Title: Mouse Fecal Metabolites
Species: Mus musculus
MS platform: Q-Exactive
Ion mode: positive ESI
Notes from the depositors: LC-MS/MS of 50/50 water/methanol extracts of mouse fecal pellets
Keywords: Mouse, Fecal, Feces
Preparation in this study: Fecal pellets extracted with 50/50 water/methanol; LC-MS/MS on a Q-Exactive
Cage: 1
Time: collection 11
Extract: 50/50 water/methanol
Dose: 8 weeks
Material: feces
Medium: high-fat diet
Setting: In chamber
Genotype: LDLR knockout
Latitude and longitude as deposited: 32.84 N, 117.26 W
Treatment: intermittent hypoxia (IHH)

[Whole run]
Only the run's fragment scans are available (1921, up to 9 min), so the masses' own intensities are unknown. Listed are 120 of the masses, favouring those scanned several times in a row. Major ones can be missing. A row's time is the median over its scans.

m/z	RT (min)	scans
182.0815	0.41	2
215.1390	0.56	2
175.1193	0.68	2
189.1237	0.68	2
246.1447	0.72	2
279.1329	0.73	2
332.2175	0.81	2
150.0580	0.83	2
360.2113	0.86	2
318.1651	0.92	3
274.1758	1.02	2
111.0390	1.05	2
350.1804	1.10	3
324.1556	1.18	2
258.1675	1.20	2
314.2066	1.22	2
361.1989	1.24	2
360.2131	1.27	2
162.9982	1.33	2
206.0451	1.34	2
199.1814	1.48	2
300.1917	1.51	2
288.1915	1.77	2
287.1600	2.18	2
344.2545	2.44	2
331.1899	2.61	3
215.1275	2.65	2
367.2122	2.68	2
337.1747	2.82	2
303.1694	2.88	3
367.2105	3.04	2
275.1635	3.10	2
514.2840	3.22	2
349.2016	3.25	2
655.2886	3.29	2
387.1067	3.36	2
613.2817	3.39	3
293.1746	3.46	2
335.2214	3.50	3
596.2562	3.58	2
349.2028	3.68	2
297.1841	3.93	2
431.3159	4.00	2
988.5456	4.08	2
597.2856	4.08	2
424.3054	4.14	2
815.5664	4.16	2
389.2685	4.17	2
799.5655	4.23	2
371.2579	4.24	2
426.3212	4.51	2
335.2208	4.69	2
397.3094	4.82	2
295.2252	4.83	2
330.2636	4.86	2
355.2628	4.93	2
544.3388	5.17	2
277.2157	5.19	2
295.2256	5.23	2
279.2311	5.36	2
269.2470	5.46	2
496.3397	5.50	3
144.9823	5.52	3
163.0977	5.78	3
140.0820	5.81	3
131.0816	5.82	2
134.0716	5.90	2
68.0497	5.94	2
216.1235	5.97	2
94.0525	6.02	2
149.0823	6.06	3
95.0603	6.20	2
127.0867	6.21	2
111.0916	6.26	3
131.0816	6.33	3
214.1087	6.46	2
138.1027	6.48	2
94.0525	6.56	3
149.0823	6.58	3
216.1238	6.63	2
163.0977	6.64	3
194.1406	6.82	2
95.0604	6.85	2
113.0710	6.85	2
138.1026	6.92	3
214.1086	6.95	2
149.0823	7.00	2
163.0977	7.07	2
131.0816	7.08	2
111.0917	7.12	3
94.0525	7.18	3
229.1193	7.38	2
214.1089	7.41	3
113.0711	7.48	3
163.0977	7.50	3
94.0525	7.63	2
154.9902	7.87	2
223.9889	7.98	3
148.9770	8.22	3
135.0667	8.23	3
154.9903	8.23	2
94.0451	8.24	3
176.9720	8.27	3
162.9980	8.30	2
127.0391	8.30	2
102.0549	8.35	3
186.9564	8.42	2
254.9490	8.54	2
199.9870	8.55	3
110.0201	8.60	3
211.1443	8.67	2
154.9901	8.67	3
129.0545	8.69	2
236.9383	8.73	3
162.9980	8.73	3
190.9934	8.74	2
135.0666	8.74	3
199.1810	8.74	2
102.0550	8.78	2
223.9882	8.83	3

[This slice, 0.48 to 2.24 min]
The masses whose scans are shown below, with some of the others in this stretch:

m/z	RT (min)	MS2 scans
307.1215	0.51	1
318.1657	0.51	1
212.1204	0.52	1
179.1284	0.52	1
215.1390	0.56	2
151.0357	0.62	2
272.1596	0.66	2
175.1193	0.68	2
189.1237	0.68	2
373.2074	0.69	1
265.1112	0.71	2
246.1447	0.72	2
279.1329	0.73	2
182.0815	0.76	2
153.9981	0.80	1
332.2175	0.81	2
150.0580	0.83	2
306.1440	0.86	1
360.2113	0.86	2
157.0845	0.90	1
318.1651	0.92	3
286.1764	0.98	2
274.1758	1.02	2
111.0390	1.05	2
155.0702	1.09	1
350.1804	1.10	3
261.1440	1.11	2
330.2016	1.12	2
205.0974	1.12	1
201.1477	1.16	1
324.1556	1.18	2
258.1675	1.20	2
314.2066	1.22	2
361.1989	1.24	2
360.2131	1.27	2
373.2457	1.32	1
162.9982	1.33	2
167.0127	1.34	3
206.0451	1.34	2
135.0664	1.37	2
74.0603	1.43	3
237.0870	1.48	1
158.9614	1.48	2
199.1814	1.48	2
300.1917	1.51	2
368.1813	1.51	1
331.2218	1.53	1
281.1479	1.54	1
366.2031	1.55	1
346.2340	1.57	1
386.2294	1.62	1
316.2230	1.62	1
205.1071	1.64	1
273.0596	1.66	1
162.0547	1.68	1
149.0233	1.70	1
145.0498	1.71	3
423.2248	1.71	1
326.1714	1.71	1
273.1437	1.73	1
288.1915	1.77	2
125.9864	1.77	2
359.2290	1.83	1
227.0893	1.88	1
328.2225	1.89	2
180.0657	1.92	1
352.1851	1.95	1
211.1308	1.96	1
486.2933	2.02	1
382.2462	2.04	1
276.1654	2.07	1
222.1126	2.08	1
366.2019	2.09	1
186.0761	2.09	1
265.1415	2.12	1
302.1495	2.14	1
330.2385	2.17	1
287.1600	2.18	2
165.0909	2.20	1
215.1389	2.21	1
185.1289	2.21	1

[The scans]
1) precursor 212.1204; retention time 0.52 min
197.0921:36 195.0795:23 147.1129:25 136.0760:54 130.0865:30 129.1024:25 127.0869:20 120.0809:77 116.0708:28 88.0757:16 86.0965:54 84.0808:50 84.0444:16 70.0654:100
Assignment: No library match. No confident formula. Small ions: 120.0809 C8H10N+, 86.0965 C5H12N+, 84.0808 C5H10N+, 70.0654 C4H8N+. Often a marker: 120.0809 (phenylalanine immonium), 86.0965 (leucine or isoleucine immonium), 84.0808 (lysine or pipecolate immonium); isomers are possible.

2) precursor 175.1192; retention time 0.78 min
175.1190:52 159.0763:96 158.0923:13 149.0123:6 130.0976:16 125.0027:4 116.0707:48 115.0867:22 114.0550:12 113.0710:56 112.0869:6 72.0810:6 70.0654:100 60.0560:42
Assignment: Composition C6H15N4O2+; not identified further. Class: Carboxylic acids and derivatives.
Peak assignments: 175.1190 C6H15N4O2+ (precursor); 158.0923 C6H12N3O2+ (loss of NH3); 130.0976 C5H12N3O+ (loss of CH3NO); 116.0707 C5H10NO2+ (loss of CH5N3); 115.0867 C5H11N2O+ (loss of CH4N2O); 114.0550 C5H8NO2+ (loss of CH7N3); 113.0710 C5H9N2O+ (loss of CH6N2O); 112.0869 C5H10N3+ (loss of CH5NO2); 72.0810 C4H10N+; 70.0654 C4H8N+

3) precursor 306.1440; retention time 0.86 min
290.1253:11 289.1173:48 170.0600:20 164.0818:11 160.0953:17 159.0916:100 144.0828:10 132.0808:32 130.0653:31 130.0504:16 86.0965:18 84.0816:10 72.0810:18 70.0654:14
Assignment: Likely formula C15H19N3O4 ([M+H]+, ion C15H20N3O4+).
Peak assignments: 290.1253 C15H18N2O4+•; 289.1173 C15H17N2O4+ (loss of NH3); 170.0600 C11H8NO+; 164.0818 C8H10N3O+; 159.0916 C10H11N2+; 132.0808 C9H10N+; 130.0653 C9H8N+; 130.0504 C5H8NO3+; 86.0965 C5H12N+; 84.0816 C5H10N+; 72.0810 C4H10N+; 70.0654 C4H8N+

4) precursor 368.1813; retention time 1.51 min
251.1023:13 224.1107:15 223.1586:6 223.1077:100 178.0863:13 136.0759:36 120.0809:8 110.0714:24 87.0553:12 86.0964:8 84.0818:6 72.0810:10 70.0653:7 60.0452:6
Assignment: Tentatively Ser-Tyr-Val, CC(C)C(NC(=O)C(Cc1ccc(O)cc1)NC(=O)C(N)CO)C(=O)O or a related isomer (C17H25N3O6, [M+H]+).
Peak assignments: 251.1023 C12H15N2O4+; 223.1077 C11H15N2O3+; 178.0863 C10H12NO2+; 136.0759 C8H10NO+; 120.0809 C8H10N+; 110.0714 C5H8N3+; 87.0553 C3H7N2O+; 86.0964 C5H12N+; 84.0818 C5H10N+; 72.0810 C4H10N+; 70.0653 C4H8N+; 60.0452 C2H6NO+

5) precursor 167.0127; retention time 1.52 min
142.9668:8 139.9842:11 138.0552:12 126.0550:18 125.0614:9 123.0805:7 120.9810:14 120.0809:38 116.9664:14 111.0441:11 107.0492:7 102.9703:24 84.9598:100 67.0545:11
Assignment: Likely inorganic or metal-containing ion. A better scan would help confirm this.

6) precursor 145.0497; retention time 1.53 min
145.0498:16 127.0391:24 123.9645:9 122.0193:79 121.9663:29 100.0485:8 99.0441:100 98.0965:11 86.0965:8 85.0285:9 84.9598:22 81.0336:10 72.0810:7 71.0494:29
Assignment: Best ion formula, uncertain: C6H9O4+.
Peak assignments: 145.0498 C6H9O4+ (precursor); 127.0391 C6H7O3+ (loss of H2O); 99.0441 C5H7O2+ (loss of CH2O2); 85.0285 C4H5O2+ (loss of C2H4O2); 81.0336 C5H5O+ (loss of CH2O2 + H2O); 71.0494 C4H7O+ (loss of C2H2O3)

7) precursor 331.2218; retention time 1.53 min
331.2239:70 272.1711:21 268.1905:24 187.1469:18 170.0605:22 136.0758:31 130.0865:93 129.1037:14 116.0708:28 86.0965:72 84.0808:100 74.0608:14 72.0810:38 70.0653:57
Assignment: Likely formula C16H30N2O5 ([M+H]+, ion C16H31N2O5+).
Peak assignments: 331.2239 C16H31N2O5+ (precursor); 268.1905 C15H26NO3+ (loss of CH5NO2); 187.1469 C14H19+; 170.0605 C11H8NO+; 136.0758 C8H10NO+; 130.0865 C6H12NO2+; 116.0708 C5H10NO2+; 86.0965 C5H12N+; 84.0808 C5H10N+; 74.0608 C3H8NO+; 72.0810 C4H10N+; 70.0653 C4H8N+

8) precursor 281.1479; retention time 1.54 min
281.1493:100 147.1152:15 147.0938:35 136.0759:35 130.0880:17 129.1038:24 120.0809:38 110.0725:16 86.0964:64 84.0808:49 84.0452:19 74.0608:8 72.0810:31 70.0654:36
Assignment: Likely formula C14H20N2O4 ([M+H]+, ion C14H21N2O4+). Class: Carboxylic acids and derivatives.
Peak assignments: 281.1493 C14H21N2O4+ (precursor); 136.0759 C8H10NO+; 120.0809 C8H10N+; 86.0964 C5H12N+; 84.0808 C5H10N+; 84.0452 C4H6NO+; 74.0608 C3H8NO+; 72.0810 C4H10N+; 70.0654 C4H8N+

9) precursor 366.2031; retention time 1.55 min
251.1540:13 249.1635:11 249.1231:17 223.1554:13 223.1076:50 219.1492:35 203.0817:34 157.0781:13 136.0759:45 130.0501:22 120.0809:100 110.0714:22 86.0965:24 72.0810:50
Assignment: Tentatively Val-Phe-Thr, CC(C)C(N)C(=O)NC(Cc1ccccc1)C(=O)NC(C(=O)O)C(C)O or a related isomer (C18H27N3O5, [M+H]+).
Peak assignments: 251.1540 C17H19N2+; 249.1231 C13H17N2O3+; 223.1554 C10H23O5+; 223.1076 C11H15N2O3+; 219.1492 C13H19N2O+; 203.0817 C11H11N2O2+; 136.0759 C8H10NO+; 130.0501 C5H8NO3+; 120.0809 C8H10N+; 110.0714 C5H8N3+; 86.0965 C5H12N+; 72.0810 C4H10N+

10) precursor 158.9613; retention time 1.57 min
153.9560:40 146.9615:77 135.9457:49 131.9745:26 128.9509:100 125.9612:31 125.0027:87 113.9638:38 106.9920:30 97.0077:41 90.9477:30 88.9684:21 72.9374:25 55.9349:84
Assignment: Likely salt cluster ion.

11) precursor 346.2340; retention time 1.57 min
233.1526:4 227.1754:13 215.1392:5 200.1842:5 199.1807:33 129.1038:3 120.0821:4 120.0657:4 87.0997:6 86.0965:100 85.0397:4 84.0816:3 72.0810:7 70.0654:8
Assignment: Tentatively Leu-Leu-Thr, CC(C)CC(N)C(=O)NC(CC(C)C)C(=O)NC(C(=O)O)C(C)O or a related isomer (C16H31N3O5, [M+H]+).
Peak assignments: 227.1754 C12H23N2O2+; 215.1392 C10H19N2O3+; 199.1807 C11H23N2O+; 120.0657 C4H10NO3+; 86.0965 C5H12N+; 85.0397 C3H5N2O+; 72.0810 C4H10N+; 70.0654 C4H8N+

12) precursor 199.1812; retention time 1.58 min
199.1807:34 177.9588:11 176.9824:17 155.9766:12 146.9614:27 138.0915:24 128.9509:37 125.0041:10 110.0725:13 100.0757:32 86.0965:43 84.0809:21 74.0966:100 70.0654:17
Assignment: Likely formula C11H22N2O ([M+H]+, ion C11H23N2O+).
Peak assignments: 199.1807 C11H23N2O+ (precursor); 100.0757 C5H10NO+ (loss of C6H13N); 86.0965 C5H12N+; 84.0809 C5H10N+; 74.0966 C4H12N+; 70.0654 C4H8N+

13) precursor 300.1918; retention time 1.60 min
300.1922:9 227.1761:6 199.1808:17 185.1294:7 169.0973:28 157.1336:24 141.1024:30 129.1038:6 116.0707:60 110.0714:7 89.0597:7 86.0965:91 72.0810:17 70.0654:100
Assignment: Tentatively Ala-Pro-Ile, CCC(C)C(NC(=O)C1CCCN1C(=O)C(C)N)C(=O)O or a related isomer (C14H25N3O4, [M+H]+).
Ranked candidates for C14H25N3O4 [M+H]+: 0.10 Ala-Pro-Ile, CCC(C)C(NC(=O)C1CCCN1C(=O)C(C)N)C(=O)O; 0.05 Ala-Pro-Leu, CC(C)CC(NC(=O)C1CCCN1C(=O)C(C)N)C(=O)O; 0.85 none of these
Peak assignments: 300.1922 C14H26N3O4+ (precursor); 227.1761 C12H23N2O2+ (loss of C2H3NO2); 199.1808 C11H23N2O+; 185.1294 C9H17N2O2+; 169.0973 C8H13N2O2+; 157.1336 C8H17N2O+; 141.1024 C7H13N2O+; 116.0707 C5H10NO2+; 110.0714 C5H8N3+; 86.0965 C5H12N+; 72.0810 C4H10N+; 70.0654 C4H8N+

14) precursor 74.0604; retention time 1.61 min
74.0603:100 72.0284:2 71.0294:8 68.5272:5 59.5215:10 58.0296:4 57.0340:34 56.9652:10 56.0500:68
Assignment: Likely formula C3H7NO ([M+H]+, ion C3H8NO+).
Ranked candidates for C3H7NO [M+H]+: 0.27 Aminoacetone, CC(=O)CN; 0.04 Propanamide, CCC(N)=O; 0.03 3-Aminopropanal, NCCC=O; 0.66 none of these
Peak assignments: 74.0603 C3H8NO+ (precursor); 58.0296 C2H4NO+ (loss of CH4); 57.0340 C3H5O+ (loss of NH3); 56.0500 C3H6N+ (loss of H2O)

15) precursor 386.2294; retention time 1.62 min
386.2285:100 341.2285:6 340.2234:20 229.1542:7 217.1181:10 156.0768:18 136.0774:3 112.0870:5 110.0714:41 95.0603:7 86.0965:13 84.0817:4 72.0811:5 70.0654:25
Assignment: Best ion formula, uncertain: C18H32N3O6+.
Peak assignments: 386.2285 C18H32N3O6+ (precursor); 340.2234 C17H30N3O4+ (loss of CH2O2); 229.1542 C11H21N2O3+; 217.1181 C9H17N2O4+; 156.0768 C6H10N3O2+; 112.0870 C5H10N3+; 110.0714 C5H8N3+; 95.0603 C5H7N2+; 86.0965 C5H12N+; 84.0817 C5H10N+; 72.0811 C4H10N+; 70.0654 C4H8N+

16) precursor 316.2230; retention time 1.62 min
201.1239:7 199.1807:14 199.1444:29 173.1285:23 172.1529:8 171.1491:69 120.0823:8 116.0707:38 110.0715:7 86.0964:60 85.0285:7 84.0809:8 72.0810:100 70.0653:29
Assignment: Tentatively CC(C)C(N)C(=O)NC(C(=O)NC(C(=O)O)C(C)C)C(C)C or a related isomer (C15H29N3O4, [M+H]+). Class: Polypeptides.
Peak assignments: 201.1239 C9H17N2O3+; 199.1807 C11H23N2O+; 199.1444 C10H19N2O2+; 173.1285 C8H17N2O2+; 171.1491 C9H19N2O+; 116.0707 C5H10NO2+; 110.0715 C5H8N3+; 86.0964 C5H12N+; 85.0285 C4H5O2+; 84.0809 C5H10N+; 72.0810 C4H10N+; 70.0653 C4H8N+

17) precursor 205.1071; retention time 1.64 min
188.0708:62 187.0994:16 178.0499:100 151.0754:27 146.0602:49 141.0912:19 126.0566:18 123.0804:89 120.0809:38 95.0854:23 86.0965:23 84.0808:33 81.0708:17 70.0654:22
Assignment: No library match. No confident formula. Neutral losses: 3 H2O to 151.0754, CH2O2 + H2O to 141.0912. Small ions: 120.0809 C8H10N+, 95.0854 C7H11+, 86.0965 C5H12N+, 84.0808 C5H10N+, 81.0708 C6H9+, 70.0654 C4H8N+. Often a marker: 120.0809 (phenylalanine immonium), 86.0965 (leucine or isoleucine immonium), 84.0808 (lysine or pipecolate immonium); isomers are possible.

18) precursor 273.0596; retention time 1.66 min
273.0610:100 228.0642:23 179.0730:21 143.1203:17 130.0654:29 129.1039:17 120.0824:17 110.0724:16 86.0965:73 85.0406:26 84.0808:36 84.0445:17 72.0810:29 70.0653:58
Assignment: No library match. No confident formula. Small ions: 85.0406 C3H5N2O+, 84.0445 C4H6NO+, 72.0810 C4H10N+, 70.0653 C4H8N+. Often a marker: 84.0445 (glutamate or glutamine fragment), 70.0653 (proline immonium); isomers are possible.

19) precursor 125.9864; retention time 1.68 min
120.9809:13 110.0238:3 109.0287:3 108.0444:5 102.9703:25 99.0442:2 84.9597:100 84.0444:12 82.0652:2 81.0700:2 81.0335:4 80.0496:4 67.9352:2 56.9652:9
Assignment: Reads as calcium adduct ion (CaC3H4NO2+).

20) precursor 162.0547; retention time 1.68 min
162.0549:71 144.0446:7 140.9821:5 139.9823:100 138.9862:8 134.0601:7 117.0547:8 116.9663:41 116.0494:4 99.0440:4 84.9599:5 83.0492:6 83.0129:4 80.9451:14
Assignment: Composition C9H8NO2+; not identified further. A better scan would help confirm this. Much of the strong signal is not assigned to this ion.

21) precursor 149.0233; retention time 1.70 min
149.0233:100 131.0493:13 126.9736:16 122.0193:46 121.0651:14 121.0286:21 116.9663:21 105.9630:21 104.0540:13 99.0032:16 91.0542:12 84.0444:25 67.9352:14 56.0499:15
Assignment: Best ion formula, uncertain: C8H5O3+. Much of the strong signal is not assigned to this ion.

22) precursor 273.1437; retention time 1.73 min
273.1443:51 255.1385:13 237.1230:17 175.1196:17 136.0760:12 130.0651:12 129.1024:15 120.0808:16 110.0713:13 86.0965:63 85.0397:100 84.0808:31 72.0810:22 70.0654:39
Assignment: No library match. Formula candidates: C12H21N2O5+, score 0.27. Neutral losses: 2 H2O to 237.1230, C8H13NO5 to 70.0654. Small ions: 130.0651 C9H8N+, 120.0808 C8H10N+, 86.0965 C5H12N+, 85.0397 C3H5N2O+, 84.0808 C5H10N+, 72.0810 C4H10N+, 70.0654 C4H8N+. Often a marker: 120.0808 (phenylalanine immonium), 86.0965 (leucine or isoleucine immonium), 84.0808 (lysine or pipecolate immonium); isomers are possible.

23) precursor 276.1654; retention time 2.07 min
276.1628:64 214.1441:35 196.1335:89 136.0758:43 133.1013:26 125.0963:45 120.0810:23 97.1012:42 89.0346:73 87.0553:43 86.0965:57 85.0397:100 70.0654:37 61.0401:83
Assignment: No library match. No confident formula. Small ions: 87.0553 C3H7N2O+, 85.0397 C3H5N2O+, 70.0654 C4H8N+. Often a marker: 70.0654 (proline immonium); isomers are possible.

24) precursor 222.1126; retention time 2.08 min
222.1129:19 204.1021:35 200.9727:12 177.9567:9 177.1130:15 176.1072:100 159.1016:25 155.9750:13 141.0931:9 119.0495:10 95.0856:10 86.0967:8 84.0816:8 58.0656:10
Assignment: Likely formula C12H15NO3 ([M+H]+, ion C12H16NO3+).
Peak assignments: 222.1129 C12H16NO3+ (precursor); 204.1021 C12H14NO2+ (loss of H2O); 176.1072 C11H14NO+ (loss of CH2O2); 119.0495 C8H7O+; 95.0856 C7H11+; 86.0967 C5H12N+; 84.0816 C5H10N+; 58.0656 C3H8N+

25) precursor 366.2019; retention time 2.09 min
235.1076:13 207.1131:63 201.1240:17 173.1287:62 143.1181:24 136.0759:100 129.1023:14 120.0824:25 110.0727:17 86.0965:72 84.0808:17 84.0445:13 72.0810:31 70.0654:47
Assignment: Tentatively Ala-Tyr-Ile, CCC(C)C(NC(=O)C(Cc1ccc(O)cc1)NC(=O)C(C)N)C(=O)O or a related isomer (C18H27N3O5, [M+H]+).
Peak assignments: 235.1076 C12H15N2O3+; 207.1131 C11H15N2O2+; 201.1240 C9H17N2O3+; 173.1287 C8H17N2O2+; 143.1181 C7H15N2O+; 136.0759 C8H10NO+; 129.1023 C6H13N2O+; 86.0965 C5H12N+; 84.0808 C5H10N+; 84.0445 C4H6NO+; 72.0810 C4H10N+; 70.0654 C4H8N+

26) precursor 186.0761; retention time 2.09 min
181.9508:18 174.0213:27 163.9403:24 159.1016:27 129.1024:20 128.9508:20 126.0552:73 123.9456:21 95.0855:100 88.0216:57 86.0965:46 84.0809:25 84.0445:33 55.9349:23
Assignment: Composition C8H12NO4+; not identified further. A better scan would help confirm this.
Peak assignments: 126.0552 C6H8NO2+ (loss of C2H4O2); 95.0855 C7H11+ (loss of CHNO4); 86.0965 C5H12N+ (loss of C3O4); 84.0809 C5H10N+; 84.0445 C4H6NO+

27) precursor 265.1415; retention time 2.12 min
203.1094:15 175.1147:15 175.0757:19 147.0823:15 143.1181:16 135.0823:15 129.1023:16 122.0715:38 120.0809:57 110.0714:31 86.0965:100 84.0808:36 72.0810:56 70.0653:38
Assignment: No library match. No confident formula. Small ions: 120.0809 C8H10N+, 86.0965 C5H12N+, 84.0808 C5H10N+, 72.0810 C4H10N+, 70.0653 C4H8N+. Often a marker: 120.0809 (phenylalanine immonium), 86.0965 (leucine or isoleucine immonium), 84.0808 (lysine or pipecolate immonium); isomers are possible.

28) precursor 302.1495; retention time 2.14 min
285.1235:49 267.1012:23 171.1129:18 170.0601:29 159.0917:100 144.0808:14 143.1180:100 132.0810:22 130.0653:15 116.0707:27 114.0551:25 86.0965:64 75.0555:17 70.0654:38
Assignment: [M+H]+ of C16H19N3O3; probably trp-pro, NC(Cc1c[nH]c2ccccc12)C(=O)N1CCCC1C(=O)O or a near isomer. Class: Carboxylic acids and derivatives.
Peak assignments: 285.1235 C16H17N2O3+ (loss of NH3); 171.1129 C8H15N2O2+; 170.0601 C11H8NO+; 159.0917 C10H11N2+; 144.0808 C10H10N+; 143.1180 C7H15N2O+; 132.0810 C9H10N+; 130.0653 C9H8N+; 116.0707 C5H10NO2+; 114.0551 C5H8NO2+; 86.0965 C5H12N+; 75.0555 C2H7N2O+; 70.0654 C4H8N+

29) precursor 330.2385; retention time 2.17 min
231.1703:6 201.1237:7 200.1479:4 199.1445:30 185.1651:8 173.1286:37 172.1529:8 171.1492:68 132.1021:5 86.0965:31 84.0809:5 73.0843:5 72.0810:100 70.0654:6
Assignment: Likely formula C16H31N3O4 ([M+H]+, ion C16H32N3O4+).
Ranked candidates for C16H31N3O4 [M+H]+: 0.29 Val-Val-Leu, CC(C)CC(NC(=O)C(NC(=O)C(N)C(C)C)C(C)C)C(=O)O; 0.18 Val-Val-Ile, CCC(C)C(NC(=O)C(NC(=O)C(N)C(C)C)C(C)C)C(=O)O; 0.53 none of these
Peak assignments: 231.1703 C11H23N2O3+ (loss of C5H9NO); 201.1237 C9H17N2O3+; 199.1445 C10H19N2O2+; 185.1651 C10H21N2O+; 173.1286 C8H17N2O2+; 171.1492 C9H19N2O+; 132.1021 C6H14NO2+; 86.0965 C5H12N+; 84.0809 C5H10N+; 72.0810 C4H10N+; 70.0654 C4H8N+

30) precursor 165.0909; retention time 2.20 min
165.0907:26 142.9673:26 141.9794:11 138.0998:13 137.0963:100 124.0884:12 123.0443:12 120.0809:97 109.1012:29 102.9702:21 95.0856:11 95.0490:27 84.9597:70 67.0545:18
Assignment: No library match. No confident formula. Neutral losses: CO to 137.0963, C3H6 to 123.0443. Small ions: 120.0809 C8H10N+, 109.1012 C8H13+, 95.0856 C7H11+, 67.0545 C5H7+. Often a marker: 120.0809 (phenylalanine immonium); isomers are possible.

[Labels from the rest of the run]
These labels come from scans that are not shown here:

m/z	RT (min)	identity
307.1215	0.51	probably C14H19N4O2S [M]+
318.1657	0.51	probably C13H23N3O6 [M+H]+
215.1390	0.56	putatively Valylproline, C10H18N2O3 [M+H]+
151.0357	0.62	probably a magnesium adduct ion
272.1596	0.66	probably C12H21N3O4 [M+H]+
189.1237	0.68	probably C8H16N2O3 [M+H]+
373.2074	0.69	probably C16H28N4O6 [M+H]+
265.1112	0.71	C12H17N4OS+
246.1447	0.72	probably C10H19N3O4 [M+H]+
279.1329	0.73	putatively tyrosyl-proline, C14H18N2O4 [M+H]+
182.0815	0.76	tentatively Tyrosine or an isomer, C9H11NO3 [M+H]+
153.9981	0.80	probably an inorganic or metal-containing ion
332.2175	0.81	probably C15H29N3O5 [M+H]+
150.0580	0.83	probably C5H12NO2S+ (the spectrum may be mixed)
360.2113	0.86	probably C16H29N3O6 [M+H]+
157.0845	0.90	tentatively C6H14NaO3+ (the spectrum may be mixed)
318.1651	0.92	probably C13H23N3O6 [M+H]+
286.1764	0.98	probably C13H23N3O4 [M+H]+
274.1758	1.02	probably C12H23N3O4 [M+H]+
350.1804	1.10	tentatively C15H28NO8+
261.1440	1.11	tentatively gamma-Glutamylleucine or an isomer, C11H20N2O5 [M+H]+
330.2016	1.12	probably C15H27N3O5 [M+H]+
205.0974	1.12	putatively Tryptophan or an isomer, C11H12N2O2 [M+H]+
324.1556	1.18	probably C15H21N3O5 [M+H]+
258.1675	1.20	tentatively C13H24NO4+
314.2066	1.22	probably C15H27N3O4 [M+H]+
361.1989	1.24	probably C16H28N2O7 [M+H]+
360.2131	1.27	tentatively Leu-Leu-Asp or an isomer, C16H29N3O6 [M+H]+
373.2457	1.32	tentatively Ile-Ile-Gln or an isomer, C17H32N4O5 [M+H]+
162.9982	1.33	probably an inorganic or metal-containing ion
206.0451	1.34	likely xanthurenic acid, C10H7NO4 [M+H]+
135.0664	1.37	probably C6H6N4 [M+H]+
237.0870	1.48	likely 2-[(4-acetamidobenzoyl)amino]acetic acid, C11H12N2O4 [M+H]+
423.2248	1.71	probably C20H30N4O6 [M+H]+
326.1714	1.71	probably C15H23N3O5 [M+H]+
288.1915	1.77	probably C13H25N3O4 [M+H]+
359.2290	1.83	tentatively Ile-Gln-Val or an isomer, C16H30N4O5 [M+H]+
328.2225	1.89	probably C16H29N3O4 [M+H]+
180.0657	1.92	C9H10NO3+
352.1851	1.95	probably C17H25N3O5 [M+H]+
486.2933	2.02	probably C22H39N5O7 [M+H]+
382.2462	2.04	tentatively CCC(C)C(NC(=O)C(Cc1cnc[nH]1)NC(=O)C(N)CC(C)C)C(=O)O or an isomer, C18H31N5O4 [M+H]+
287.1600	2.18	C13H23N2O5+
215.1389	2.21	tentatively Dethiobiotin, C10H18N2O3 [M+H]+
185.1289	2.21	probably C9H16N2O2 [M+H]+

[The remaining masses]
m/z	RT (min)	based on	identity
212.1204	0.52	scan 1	no label
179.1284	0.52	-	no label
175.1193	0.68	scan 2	C6H15N4O2+
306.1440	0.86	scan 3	probably C15H19N3O4 [M+H]+
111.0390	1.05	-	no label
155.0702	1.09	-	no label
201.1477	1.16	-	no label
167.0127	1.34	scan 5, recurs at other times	probably an inorganic or metal-containing ion (perhaps background, or a peak's tail)
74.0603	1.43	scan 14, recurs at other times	probably C3H7NO [M+H]+ (perhaps background, or a peak's tail)
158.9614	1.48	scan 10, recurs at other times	probably a salt cluster ion (perhaps background, or a peak's tail)
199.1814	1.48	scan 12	probably C11H22N2O [M+H]+
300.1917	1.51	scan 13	tentatively Ala-Pro-Ile or an isomer, C14H25N3O4 [M+H]+
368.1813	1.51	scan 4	tentatively Ser-Tyr-Val or an isomer, C17H25N3O6 [M+H]+
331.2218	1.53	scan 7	probably C16H30N2O5 [M+H]+
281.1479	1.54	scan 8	probably C14H20N2O4 [M+H]+
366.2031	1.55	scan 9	tentatively Val-Phe-Thr or an isomer, C18H27N3O5 [M+H]+
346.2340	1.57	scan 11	tentatively Leu-Leu-Thr or an isomer, C16H31N3O5 [M+H]+
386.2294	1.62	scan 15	tentatively C18H32N3O6+
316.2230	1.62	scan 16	tentatively CC(C)C(N)C(=O)NC(C(=O)NC(C(=O)O)C(C)C)C(C)C or an isomer, C15H29N3O4 [M+H]+
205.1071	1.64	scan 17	no label
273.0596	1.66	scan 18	no label
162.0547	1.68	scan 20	probably C9H8NO2+ (the spectrum may be mixed)
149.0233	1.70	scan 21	tentatively C8H5O3+ (the spectrum may be mixed)
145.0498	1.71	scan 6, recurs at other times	tentatively C6H9O4+ (perhaps background, or a peak's tail)
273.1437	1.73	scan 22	no label
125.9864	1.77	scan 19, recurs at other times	probably a calcium adduct ion (perhaps background, or a peak's tail)
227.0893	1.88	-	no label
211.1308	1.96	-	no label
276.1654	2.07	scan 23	no label
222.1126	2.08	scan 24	probably C12H15NO3 [M+H]+
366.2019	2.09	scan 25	tentatively Ala-Tyr-Ile or an isomer, C18H27N3O5 [M+H]+
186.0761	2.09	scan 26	probably C8H12NO4+
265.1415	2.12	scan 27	no label
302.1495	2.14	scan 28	likely trp-pro or an isomer, C16H19N3O3 [M+H]+
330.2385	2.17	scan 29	probably C16H31N3O4 [M+H]+
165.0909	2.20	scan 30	no label